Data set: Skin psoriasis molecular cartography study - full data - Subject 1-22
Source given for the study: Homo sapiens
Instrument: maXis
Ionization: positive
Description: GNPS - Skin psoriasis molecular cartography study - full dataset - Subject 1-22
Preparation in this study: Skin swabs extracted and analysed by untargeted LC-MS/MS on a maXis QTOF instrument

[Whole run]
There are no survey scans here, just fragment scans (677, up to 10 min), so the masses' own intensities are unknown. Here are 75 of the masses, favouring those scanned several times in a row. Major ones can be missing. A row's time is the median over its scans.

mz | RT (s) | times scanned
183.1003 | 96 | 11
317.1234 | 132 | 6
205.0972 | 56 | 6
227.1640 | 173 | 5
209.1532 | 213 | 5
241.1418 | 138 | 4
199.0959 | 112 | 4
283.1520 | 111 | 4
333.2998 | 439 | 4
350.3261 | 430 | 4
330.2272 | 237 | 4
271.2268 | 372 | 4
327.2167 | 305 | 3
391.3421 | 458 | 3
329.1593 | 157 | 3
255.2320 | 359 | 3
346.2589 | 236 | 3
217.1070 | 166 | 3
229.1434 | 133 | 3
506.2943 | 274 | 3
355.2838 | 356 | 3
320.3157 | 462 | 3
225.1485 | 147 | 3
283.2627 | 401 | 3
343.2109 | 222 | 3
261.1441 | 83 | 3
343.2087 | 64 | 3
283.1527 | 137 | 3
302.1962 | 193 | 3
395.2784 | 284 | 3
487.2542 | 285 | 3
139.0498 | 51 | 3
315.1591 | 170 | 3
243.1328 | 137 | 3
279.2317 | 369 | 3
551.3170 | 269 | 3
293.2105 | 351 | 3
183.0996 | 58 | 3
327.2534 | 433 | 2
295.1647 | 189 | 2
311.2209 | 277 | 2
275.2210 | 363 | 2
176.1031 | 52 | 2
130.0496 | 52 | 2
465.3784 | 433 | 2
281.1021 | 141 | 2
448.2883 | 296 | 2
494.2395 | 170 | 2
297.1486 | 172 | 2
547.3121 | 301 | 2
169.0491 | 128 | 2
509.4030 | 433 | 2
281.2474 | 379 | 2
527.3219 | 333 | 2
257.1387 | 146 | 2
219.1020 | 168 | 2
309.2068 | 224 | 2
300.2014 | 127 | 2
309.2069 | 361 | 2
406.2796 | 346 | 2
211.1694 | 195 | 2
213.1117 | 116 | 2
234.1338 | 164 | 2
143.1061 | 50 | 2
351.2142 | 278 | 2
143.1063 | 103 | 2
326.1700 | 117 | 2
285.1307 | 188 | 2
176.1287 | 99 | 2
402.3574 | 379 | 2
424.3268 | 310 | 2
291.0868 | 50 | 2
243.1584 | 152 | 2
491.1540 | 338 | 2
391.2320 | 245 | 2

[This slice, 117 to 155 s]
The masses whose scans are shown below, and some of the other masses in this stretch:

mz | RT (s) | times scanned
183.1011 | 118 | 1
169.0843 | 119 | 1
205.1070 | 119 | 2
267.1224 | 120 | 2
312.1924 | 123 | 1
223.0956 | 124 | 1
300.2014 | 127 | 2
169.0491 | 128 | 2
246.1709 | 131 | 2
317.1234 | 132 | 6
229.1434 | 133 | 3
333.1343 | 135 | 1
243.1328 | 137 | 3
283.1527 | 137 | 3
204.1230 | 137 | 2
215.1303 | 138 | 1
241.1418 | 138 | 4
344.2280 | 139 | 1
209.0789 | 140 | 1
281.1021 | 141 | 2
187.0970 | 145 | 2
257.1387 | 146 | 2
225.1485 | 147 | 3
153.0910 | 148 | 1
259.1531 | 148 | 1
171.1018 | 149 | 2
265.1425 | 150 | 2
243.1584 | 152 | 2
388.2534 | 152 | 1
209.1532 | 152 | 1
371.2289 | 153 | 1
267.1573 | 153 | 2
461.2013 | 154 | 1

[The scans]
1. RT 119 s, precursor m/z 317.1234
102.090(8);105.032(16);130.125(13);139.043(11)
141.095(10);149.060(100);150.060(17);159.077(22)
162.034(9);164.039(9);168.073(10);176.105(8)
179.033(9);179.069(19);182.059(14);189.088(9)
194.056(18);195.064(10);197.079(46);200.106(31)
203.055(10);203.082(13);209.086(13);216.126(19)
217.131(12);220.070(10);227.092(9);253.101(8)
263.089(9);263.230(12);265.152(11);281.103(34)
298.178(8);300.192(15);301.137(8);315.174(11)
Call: Tentative composition C14H21O8+. This scan alone may not settle the call.
Peaks: 149.060: C9H9O2+ (loss of C5H12O6); 179.069: C10H11O3+ (loss of C4H10O5); 195.064: C10H11O4+ (loss of C4H10O4); 197.079: C10H13O4+ (loss of C4H8O4); 203.055: C8H11O6+ (loss of C6H10O2); 227.092: C11H15O5+ (loss of C3H6O3); 263.089: C14H15O5+ (loss of 3 H2O); 281.103: C14H17O6+ (loss of 2 H2O)

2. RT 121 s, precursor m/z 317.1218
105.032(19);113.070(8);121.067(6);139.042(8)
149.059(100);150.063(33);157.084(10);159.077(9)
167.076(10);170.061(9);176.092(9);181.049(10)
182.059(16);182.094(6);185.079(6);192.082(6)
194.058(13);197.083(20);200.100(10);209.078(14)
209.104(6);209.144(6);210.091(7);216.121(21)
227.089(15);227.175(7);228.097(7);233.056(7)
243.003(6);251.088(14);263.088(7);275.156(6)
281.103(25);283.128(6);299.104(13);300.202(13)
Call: Tentative composition C14H21O8+. This scan alone may not settle the call.

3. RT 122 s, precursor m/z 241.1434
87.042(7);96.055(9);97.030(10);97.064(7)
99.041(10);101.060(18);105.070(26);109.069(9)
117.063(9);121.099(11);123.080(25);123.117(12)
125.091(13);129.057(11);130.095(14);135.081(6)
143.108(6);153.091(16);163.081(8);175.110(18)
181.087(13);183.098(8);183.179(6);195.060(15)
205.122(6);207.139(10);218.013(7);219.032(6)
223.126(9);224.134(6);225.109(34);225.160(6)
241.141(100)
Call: Losses from the precursor: 2 H2O to 205.122. Low-mass fragments fit 143.108 C8H15O2+, 123.117 C9H15+, 105.070 C8H9+.

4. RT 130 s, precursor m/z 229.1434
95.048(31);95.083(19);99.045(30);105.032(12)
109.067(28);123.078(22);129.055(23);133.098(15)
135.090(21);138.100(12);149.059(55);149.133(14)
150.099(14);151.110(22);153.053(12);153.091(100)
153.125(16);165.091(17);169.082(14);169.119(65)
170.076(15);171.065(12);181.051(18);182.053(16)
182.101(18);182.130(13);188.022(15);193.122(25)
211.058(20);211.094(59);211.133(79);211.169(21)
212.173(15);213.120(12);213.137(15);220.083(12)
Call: Tentative composition C12H21O4+. Much of the strong signal is not assigned to this ion.

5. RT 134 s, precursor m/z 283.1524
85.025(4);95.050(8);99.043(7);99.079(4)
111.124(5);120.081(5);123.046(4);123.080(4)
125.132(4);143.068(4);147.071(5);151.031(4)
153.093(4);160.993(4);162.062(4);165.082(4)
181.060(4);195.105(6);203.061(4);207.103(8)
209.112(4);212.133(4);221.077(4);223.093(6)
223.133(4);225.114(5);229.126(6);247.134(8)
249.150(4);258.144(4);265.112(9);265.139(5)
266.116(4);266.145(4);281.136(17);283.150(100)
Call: Losses from the precursor: C2H4O2 to 223.133. Low-mass fragments fit 125.132 C9H17+, 120.081 C8H10N+, 95.050 C6H7O+.

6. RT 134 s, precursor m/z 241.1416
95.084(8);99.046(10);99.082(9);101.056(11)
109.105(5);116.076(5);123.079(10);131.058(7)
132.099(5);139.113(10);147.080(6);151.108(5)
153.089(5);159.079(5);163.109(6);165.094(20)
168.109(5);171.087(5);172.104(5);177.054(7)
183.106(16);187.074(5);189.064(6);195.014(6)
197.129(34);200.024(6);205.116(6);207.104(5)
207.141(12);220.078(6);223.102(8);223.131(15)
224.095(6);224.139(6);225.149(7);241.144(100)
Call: Tentative composition C13H21O4+. This scan alone may not settle the call.

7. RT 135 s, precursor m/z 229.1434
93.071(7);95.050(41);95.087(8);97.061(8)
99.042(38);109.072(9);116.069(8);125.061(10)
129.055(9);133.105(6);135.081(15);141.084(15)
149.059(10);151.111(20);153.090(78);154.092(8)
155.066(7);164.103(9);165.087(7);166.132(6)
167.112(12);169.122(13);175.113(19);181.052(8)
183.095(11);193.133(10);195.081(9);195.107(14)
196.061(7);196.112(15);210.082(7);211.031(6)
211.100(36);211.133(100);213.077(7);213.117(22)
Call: The ion is C12H21O4+.
Peaks: 125.061: C7H9O2+ (loss of C5H12O2); 129.055: C6H9O3+ (loss of C6H12O); 135.081: C9H11O+; 149.059: C9H9O2+; 151.111: C10H15O+ (loss of C2H6O3); 153.090: C9H13O2+ (loss of C3H8O2); 169.122: C10H17O2+ (loss of C2H4O2); 175.113: C12H15O+ (loss of 3 H2O); 211.133: C12H19O3+ (loss of H2O)

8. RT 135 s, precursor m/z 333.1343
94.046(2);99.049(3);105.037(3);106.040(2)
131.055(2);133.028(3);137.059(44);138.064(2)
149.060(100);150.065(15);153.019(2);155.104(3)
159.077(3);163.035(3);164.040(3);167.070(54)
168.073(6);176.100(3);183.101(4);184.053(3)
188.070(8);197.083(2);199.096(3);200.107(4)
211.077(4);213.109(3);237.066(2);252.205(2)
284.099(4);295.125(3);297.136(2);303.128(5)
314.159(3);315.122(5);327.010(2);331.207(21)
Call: Tentative composition C18H21O6+. This scan alone may not settle the call.
Peaks: 137.059: C8H9O2+ (loss of C10H12O4); 149.060: C9H9O2+ (loss of C9H12O4); 167.070: C9H11O3+ (loss of C9H10O3); 315.122: C18H19O5+ (loss of H2O)

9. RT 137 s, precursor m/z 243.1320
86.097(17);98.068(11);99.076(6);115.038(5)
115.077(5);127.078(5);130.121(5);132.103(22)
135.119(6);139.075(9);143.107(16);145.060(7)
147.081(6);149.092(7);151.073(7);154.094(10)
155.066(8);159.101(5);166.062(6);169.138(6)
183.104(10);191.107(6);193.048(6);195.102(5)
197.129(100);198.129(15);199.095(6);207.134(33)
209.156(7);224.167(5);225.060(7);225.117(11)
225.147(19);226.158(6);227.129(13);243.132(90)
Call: The ion is C11H19N2O4+. This scan alone may not settle the call.

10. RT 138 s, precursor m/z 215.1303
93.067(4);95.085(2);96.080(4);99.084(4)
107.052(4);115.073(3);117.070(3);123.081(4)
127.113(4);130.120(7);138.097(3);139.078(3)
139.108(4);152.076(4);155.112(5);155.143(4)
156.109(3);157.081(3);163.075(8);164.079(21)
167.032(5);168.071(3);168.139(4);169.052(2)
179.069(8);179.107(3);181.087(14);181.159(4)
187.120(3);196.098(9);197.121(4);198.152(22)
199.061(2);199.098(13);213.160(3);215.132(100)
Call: Low-mass fragments fit 123.081 C8H11O+, 95.085 C7H11+.

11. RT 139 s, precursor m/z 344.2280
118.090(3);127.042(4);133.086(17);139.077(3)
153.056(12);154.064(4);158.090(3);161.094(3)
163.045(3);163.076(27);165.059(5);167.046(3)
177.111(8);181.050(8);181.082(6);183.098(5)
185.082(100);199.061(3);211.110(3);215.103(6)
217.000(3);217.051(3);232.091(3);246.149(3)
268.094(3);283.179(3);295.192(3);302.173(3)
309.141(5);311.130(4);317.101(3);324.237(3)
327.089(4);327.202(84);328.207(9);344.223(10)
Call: Likely heptaethylene glycol, OCCOCCOCCOCCOCCOCCOCCO (C14H30O8, [M+NH4]+). Likely class: Organooxygen compounds. This scan alone may not settle the call.
Candidates for C14H30O8 [M+NH4]+, with the chance of each: heptaethylene glycol, OCCOCCOCCOCCOCCOCCOCCO (0.88); not listed (0.12)
Peaks: 133.086: C6H13O3+ (*CCOCCOCCO); 153.056: C8H9O3+; 163.076: C10H11O2+; 177.111: C8H17O4+ (*CCOCCOCCOCCO); 185.082: C9H13O4+; 327.202: C14H31O8+ (loss of NH3)

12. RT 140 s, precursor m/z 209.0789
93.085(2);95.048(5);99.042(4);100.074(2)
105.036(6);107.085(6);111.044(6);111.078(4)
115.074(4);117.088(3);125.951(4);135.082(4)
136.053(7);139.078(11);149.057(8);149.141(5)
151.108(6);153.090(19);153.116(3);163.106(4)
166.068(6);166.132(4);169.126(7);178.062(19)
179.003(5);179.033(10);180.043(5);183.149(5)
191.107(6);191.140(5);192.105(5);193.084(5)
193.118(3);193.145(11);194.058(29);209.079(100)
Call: Tentative composition C11H13O4+. This scan alone may not settle the call.

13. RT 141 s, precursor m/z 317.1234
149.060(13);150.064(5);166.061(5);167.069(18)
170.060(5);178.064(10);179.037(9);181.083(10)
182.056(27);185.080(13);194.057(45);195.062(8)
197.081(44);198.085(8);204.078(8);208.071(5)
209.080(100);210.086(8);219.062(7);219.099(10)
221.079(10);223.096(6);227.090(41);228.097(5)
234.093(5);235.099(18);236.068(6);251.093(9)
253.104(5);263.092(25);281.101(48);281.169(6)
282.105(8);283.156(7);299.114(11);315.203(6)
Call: Ion C14H21O8+, likely [M+H]+ of C14H20O8; structure open.
Peaks: 149.060: C9H9O2+ (loss of C5H12O6); 182.056: C9H10O4+•; 185.080: C9H13O4+ (loss of C5H8O4); 194.057: C10H10O4+•; 197.081: C10H13O4+ (loss of C4H8O4); 209.080: C11H13O4+ (loss of C3H8O4); 221.079: C12H13O4+; 223.096: C12H15O4+ (loss of C2H6O4); 227.090: C11H15O5+ (loss of C3H6O3); 251.093: C13H15O5+; 263.092: C14H15O5+ (loss of 3 H2O); 281.101: C14H17O6+ (loss of 2 H2O); 299.114: C14H19O7+ (loss of H2O)

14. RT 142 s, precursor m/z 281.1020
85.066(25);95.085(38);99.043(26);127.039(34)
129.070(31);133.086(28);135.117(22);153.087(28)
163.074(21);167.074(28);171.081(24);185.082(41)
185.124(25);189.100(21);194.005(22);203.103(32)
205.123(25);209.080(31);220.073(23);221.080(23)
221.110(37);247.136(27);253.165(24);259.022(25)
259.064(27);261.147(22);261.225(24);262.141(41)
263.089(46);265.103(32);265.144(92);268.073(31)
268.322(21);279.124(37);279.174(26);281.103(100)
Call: The ion is C14H17O6+. This scan alone may not settle the call.

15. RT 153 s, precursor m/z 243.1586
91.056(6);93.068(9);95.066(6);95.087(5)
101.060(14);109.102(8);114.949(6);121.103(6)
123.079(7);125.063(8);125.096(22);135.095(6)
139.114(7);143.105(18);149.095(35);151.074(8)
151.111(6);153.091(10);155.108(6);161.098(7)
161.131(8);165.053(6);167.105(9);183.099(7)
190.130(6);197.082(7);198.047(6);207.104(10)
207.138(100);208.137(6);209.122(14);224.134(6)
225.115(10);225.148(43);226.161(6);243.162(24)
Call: Ion C13H23O4+, likely [M+H]+ of C13H22O4; structure open.
Peaks: 101.060: C5H9O2+ (loss of C8H14O2); 109.102: C8H13+ (loss of C5H10O4); 123.079: C8H11O+ (loss of C5H12O3); 125.096: C8H13O+ (loss of C5H10O3); 143.105: C8H15O2+ (loss of C5H8O2); 149.095: C10H13O+; 151.111: C10H15O+ (loss of C3H8O3); 153.091: C9H13O2+ (loss of C4H10O2); 161.131: C12H17+; 207.138: C13H19O2+ (loss of 2 H2O); 225.148: C13H21O3+ (loss of H2O); 243.162: precursor

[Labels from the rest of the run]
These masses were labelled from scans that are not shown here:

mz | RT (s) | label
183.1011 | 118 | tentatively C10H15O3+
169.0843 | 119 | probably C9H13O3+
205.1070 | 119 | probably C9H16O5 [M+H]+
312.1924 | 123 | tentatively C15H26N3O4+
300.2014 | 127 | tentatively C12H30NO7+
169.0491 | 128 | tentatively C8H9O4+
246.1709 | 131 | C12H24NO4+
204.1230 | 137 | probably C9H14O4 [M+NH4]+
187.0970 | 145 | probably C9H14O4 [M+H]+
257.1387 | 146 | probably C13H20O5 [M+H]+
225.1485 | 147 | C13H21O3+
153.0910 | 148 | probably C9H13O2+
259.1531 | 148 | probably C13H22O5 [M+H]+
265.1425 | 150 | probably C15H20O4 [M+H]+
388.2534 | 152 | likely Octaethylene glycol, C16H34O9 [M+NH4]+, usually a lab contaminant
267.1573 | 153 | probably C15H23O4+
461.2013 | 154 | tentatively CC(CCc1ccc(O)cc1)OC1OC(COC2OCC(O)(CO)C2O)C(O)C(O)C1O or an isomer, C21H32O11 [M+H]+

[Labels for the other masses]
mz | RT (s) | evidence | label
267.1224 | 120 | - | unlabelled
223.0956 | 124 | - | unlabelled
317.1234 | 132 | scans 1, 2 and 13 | probably C14H20O8 [M+H]+
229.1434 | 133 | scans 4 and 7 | tentatively C12H21O4+ (the spectrum may be mixed)
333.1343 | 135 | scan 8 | tentatively C18H21O6+
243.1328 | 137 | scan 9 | probably C11H19N2O4+
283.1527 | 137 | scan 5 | unlabelled
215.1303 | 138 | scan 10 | unlabelled
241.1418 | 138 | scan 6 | tentatively C13H21O4+
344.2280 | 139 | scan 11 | likely heptaethylene glycol, C14H30O8 [M+NH4]+, usually a lab contaminant
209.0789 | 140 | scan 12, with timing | tentatively C11H13O4+, though it may just be [M+Na]+ of the molecule that gives 187.0970 (C9H14O4)
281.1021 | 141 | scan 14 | probably C14H17O6+
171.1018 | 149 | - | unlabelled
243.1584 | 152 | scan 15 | probably C13H22O4 [M+H]+
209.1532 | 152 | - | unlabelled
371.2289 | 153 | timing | probably [M+H]+ of the molecule that gives 388.2534 (likely Octaethylene glycol), usually a lab contaminant

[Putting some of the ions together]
- At 152 s, 2 masses probably come from one molecule, likely Octaethylene glycol (C16H34O9), usually a lab contaminant: 388.2534 [M+NH4]+ and 371.2289 [M+H]+.